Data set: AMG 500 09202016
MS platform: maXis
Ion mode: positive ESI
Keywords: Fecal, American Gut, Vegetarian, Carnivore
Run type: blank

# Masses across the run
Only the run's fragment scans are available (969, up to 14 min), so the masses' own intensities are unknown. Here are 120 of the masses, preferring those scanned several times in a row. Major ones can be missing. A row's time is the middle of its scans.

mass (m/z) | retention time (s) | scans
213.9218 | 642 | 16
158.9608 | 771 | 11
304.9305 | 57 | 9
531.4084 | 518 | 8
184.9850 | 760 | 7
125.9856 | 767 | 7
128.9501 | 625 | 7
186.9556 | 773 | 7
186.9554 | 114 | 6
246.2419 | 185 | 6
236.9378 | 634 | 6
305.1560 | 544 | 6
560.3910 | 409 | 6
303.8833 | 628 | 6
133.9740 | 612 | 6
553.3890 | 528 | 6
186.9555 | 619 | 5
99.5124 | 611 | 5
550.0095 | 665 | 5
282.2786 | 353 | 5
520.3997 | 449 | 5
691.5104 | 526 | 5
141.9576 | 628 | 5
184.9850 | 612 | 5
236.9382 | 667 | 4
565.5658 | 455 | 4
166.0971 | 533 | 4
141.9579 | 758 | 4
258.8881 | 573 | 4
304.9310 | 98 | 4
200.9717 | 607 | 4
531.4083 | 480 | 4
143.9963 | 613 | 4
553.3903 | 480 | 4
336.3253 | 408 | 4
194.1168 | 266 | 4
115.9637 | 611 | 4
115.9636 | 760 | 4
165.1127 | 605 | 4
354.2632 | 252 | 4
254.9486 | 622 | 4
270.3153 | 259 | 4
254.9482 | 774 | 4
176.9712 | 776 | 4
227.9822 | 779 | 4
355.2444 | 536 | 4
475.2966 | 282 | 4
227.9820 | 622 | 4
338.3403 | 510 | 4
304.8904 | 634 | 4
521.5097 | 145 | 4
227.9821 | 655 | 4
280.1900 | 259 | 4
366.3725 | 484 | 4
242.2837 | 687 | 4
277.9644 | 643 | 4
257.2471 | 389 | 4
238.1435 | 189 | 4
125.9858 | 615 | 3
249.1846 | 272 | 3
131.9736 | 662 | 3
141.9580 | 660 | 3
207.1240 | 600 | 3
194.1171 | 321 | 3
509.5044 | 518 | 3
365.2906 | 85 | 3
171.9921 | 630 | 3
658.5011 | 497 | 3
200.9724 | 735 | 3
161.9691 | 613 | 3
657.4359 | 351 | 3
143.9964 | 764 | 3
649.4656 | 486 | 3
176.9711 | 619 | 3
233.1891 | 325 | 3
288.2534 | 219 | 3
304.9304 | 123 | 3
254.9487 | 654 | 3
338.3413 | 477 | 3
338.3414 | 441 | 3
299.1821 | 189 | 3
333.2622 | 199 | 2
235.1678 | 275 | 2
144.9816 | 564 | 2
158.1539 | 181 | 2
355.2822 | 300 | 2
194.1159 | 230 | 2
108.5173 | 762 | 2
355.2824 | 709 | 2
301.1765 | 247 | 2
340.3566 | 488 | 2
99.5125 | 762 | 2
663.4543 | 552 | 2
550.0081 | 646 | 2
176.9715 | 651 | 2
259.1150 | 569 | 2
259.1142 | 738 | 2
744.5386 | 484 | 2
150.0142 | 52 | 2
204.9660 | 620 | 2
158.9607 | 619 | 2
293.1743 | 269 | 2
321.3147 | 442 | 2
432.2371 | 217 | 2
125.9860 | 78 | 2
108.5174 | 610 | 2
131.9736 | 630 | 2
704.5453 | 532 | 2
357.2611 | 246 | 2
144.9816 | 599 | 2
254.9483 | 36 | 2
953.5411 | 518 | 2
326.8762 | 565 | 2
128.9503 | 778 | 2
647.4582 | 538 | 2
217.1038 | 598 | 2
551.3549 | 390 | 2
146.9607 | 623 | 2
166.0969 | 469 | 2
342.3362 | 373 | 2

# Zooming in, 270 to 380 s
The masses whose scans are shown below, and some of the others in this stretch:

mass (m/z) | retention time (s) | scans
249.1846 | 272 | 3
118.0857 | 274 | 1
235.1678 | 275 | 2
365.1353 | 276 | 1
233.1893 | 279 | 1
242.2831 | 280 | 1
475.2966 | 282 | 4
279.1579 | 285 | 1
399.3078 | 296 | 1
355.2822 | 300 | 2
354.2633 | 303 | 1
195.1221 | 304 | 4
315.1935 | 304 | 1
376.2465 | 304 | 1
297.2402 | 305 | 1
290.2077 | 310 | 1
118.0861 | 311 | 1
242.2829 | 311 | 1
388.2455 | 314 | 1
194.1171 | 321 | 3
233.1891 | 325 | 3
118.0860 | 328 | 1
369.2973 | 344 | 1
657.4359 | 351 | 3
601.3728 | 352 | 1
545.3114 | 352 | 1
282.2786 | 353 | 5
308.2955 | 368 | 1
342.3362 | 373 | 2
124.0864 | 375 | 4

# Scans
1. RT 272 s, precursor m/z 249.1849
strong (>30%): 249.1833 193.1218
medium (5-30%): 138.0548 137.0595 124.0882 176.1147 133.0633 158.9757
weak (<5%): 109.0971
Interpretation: [M+H]+ of C16H24O2, probably 3',5'-Bis(tert-butyl)-4'-hydroxyacetophenone, CC(=O)c1cc(C(C)(C)C)c(O)c(C(C)(C)C)c1. This scan alone may not settle the call.
Ranked candidates for C16H24O2 [M+H]+:
  3',5'-Bis(tert-butyl)-4'-hydroxyacetophenone, CC(=O)c1cc(C(C)(C)C)c(O)c(C(C)(C)C)c1, p=80%
  1-(3,5-dibutyl-4-hydroxyphenyl)ethanone, CCCCc1cc(C(C)=O)cc(CCCC)c1O, p=3%
  other, p=17%

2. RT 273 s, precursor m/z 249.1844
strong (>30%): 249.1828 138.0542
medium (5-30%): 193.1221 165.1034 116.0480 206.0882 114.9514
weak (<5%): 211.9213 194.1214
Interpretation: Best ion formula, uncertain: C16H25O2+. This scan alone may not settle the call.

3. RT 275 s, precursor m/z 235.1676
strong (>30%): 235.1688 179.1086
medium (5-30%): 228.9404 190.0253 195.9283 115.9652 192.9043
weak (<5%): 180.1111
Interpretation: Composition C15H23O2+; not identified further. This scan alone may not settle the call.

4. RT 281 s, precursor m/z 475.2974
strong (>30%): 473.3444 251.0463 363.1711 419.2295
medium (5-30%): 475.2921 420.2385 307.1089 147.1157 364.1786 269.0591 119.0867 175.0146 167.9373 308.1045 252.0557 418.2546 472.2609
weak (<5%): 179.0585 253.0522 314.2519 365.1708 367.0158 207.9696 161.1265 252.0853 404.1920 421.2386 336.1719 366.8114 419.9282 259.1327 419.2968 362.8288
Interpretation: Likely formula C28H43O4P ([M+H]+, ion C28H44O4P+). This scan alone may not settle the call.

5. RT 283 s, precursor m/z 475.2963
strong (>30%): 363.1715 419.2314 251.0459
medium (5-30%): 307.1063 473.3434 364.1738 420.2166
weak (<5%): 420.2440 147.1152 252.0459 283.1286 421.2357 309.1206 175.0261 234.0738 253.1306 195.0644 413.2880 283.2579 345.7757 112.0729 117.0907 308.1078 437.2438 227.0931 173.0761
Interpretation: Likely formula C28H43O4P ([M+H]+, ion C28H44O4P+). This scan alone may not settle the call.

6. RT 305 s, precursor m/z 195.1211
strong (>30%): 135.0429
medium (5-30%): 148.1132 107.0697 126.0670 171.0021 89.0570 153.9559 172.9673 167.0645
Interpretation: Best ion formula, uncertain: C11H16NO2+. The selected precursor is its M+1 isotope peak.

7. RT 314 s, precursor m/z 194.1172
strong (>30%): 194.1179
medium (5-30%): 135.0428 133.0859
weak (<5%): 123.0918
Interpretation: Composition C11H16NO2+; not identified further. This scan alone may not settle the call.

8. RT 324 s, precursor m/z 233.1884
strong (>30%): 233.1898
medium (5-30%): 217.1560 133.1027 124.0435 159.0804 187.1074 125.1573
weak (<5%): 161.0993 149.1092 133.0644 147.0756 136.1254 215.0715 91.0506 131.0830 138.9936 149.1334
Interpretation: Composition C16H25O+; not identified further. This scan alone may not settle the call.

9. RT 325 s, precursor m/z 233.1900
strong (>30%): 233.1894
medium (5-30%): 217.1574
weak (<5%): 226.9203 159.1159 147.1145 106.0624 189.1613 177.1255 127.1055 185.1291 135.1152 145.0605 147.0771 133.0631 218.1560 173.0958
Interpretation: Assigned product ions: 217.1574 C15H21O+, 159.1159 C12H15+. Likely formula C16H24O ([M+H]+, ion C16H25O+).

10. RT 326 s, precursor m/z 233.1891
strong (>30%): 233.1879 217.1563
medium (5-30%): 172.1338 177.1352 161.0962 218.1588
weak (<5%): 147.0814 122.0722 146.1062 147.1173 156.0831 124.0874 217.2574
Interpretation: Composition C16H25O+; not identified further. This scan alone may not settle the call.

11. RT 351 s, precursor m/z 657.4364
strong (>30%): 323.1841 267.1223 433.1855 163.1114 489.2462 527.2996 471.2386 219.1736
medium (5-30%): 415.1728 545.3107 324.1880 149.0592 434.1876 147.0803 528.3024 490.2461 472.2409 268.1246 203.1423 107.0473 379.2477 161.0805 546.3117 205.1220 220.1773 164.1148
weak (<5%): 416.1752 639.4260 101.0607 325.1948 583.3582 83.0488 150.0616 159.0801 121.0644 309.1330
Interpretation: Assigned product ions: 527.2996 C31H43O7+, 489.2462 C27H37O8+, 433.1855 C23H29O8+, 323.1841 C18H27O5+, 267.1223 C14H19O5+, 163.1114 C11H15O+. Tentatively CC(C)(C)c1cc(CCC(=O)OCC(CO)(CO)COC(=O)CCc2cc(C(C)(C)C)c(O)c(C(C)(C)C)c2)cc(C(C)(C)C)c1O (C39H60O8, [M+H]+). Class: Benzene and substituted derivatives.
Ranked candidates for C39H60O8 [M+H]+:
  CC(C)(C)c1cc(CCC(=O)OCC(CO)(CO)COC(=O)CCc2cc(C(C)(C)C)c(O)c(C(C)(C)C)c2)cc(C(C)(C)C)c1O, p=62%
  CC(C)(C)c1cc(CCC(=O)OCC(C)(COC(=O)CCc2cc(C(C)(C)C)c(O)c(C(C)(C)C)c2)C(O)O)cc(C(C)(C)C)c1O, p=7%
  other, p=31%

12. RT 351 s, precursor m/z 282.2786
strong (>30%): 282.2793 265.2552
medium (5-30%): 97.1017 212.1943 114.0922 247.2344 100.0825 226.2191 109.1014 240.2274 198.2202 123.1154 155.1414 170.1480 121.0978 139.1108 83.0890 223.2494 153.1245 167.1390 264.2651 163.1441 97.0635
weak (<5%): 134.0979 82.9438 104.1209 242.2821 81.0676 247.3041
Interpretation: Likely formula C18H35NO ([M+H]+, ion C18H36NO+).

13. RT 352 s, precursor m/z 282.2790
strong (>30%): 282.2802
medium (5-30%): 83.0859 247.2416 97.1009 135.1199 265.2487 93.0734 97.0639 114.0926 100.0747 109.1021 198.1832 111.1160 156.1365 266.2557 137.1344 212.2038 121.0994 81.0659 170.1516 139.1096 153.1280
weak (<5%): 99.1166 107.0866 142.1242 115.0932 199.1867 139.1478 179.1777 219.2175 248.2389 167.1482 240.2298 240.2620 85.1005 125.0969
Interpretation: Composition C18H36NO+; not identified further. This scan alone may not settle the call.

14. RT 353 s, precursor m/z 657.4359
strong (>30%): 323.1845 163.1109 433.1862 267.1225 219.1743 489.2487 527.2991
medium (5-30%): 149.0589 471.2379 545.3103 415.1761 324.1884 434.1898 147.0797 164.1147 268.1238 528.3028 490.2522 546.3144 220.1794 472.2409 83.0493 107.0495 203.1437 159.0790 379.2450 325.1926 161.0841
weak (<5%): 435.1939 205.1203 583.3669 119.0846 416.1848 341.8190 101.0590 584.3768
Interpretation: Peaks explained: 489.2487 C27H37O8+, 433.1862 C23H29O8+, 323.1845 C18H27O5+, 267.1225 C14H19O5+, 219.1743 C15H23O+, 163.1109 C11H15O+. Tentatively CC(C)(C)c1cc(CCC(=O)OCC(CO)(CO)COC(=O)CCc2cc(C(C)(C)C)c(O)c(C(C)(C)C)c2)cc(C(C)(C)C)c1O (C39H60O8, [M+H]+). Class: Benzene and substituted derivatives.
Ranked candidates for C39H60O8 [M+H]+:
  CC(C)(C)c1cc(CCC(=O)OCC(CO)(CO)COC(=O)CCc2cc(C(C)(C)C)c(O)c(C(C)(C)C)c2)cc(C(C)(C)C)c1O, p=62%
  CC(C)(C)c1cc(CCC(=O)OCC(C)(COC(=O)CCc2cc(C(C)(C)C)c(O)c(C(C)(C)C)c2)C(O)O)cc(C(C)(C)C)c1O, p=7%
  other, p=31%

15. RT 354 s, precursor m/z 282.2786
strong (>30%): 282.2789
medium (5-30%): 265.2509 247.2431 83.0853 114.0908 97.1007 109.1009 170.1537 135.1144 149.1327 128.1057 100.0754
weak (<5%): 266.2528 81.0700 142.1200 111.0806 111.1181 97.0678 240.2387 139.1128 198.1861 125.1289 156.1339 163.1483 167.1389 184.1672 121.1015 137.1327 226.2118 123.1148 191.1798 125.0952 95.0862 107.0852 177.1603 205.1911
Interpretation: Assigned product ions: 265.2509 C18H33O+, 247.2431 C18H31+, 114.0908 C6H12NO+, 109.1009 C8H13+, 97.1007 C7H13+, 83.0853 C6H11+. Tentatively the lipid FA 18:1 amide (C18H35NO, [M+H]+).

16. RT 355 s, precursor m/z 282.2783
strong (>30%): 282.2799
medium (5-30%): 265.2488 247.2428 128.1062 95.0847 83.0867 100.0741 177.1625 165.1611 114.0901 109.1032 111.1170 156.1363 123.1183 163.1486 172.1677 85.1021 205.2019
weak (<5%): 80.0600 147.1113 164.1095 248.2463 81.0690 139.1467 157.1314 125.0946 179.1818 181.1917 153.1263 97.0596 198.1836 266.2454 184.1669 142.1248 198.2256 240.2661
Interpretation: Peaks explained: 247.2428 C18H31+, 128.1062 C7H14NO+, 111.1170 C8H15+, 95.0847 C7H11+. Composition C18H36NO+; not identified further.

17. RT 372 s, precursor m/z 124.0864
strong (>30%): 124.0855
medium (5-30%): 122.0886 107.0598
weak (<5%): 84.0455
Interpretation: Likely formula C6H9N3 ([M+H]+, ion C6H10N3+).

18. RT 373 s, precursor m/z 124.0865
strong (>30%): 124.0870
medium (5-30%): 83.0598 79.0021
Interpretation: Best ion formula, uncertain: C6H10N3+. This scan alone may not settle the call.

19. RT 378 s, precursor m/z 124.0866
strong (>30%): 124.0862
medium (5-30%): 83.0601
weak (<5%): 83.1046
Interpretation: Best ion formula, uncertain: C6H10N3+. This scan alone may not settle the call.

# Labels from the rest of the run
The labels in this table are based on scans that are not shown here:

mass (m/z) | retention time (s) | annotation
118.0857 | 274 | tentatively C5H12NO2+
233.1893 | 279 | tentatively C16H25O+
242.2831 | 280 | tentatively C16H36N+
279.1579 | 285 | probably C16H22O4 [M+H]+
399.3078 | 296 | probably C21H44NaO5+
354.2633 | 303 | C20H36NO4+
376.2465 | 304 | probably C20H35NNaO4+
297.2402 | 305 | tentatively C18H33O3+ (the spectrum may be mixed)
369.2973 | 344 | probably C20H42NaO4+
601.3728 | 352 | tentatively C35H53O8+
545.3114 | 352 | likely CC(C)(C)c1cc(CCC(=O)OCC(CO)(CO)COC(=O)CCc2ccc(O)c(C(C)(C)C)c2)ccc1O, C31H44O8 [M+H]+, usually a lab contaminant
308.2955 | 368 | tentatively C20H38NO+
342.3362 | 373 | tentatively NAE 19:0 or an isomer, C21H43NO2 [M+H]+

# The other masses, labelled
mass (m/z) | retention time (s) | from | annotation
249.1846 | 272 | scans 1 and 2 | likely 3',5'-Bis(tert-butyl)-4'-hydroxyacetophenone, C16H24O2 [M+H]+, usually a lab contaminant
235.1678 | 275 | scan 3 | probably C15H23O2+
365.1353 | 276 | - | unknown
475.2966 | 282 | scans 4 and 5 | probably C28H43O4P [M+H]+
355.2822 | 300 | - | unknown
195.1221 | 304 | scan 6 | perhaps an isotope peak of C11H16NO2+
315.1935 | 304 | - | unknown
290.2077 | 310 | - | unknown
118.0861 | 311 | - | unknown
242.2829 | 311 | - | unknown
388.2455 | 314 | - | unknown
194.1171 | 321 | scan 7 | probably C11H16NO2+
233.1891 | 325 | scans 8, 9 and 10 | probably C16H24O [M+H]+
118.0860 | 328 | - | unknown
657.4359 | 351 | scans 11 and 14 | tentatively CC(C)(C)c1cc(CCC(=O)OCC(CO)(CO)COC(=O)CCc2cc(C(C)(C)C)c(O)c(C(C)(C)C)c2)cc(C(C)(C)C)c1O, C39H60O8 [M+H]+, usually a lab contaminant
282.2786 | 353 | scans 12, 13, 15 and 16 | tentatively FA 18:1 amide, C18H35NO [M+H]+, usually a lab contaminant
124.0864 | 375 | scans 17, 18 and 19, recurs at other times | probably C6H9N3 [M+H]+ (perhaps background, or a peak's tail)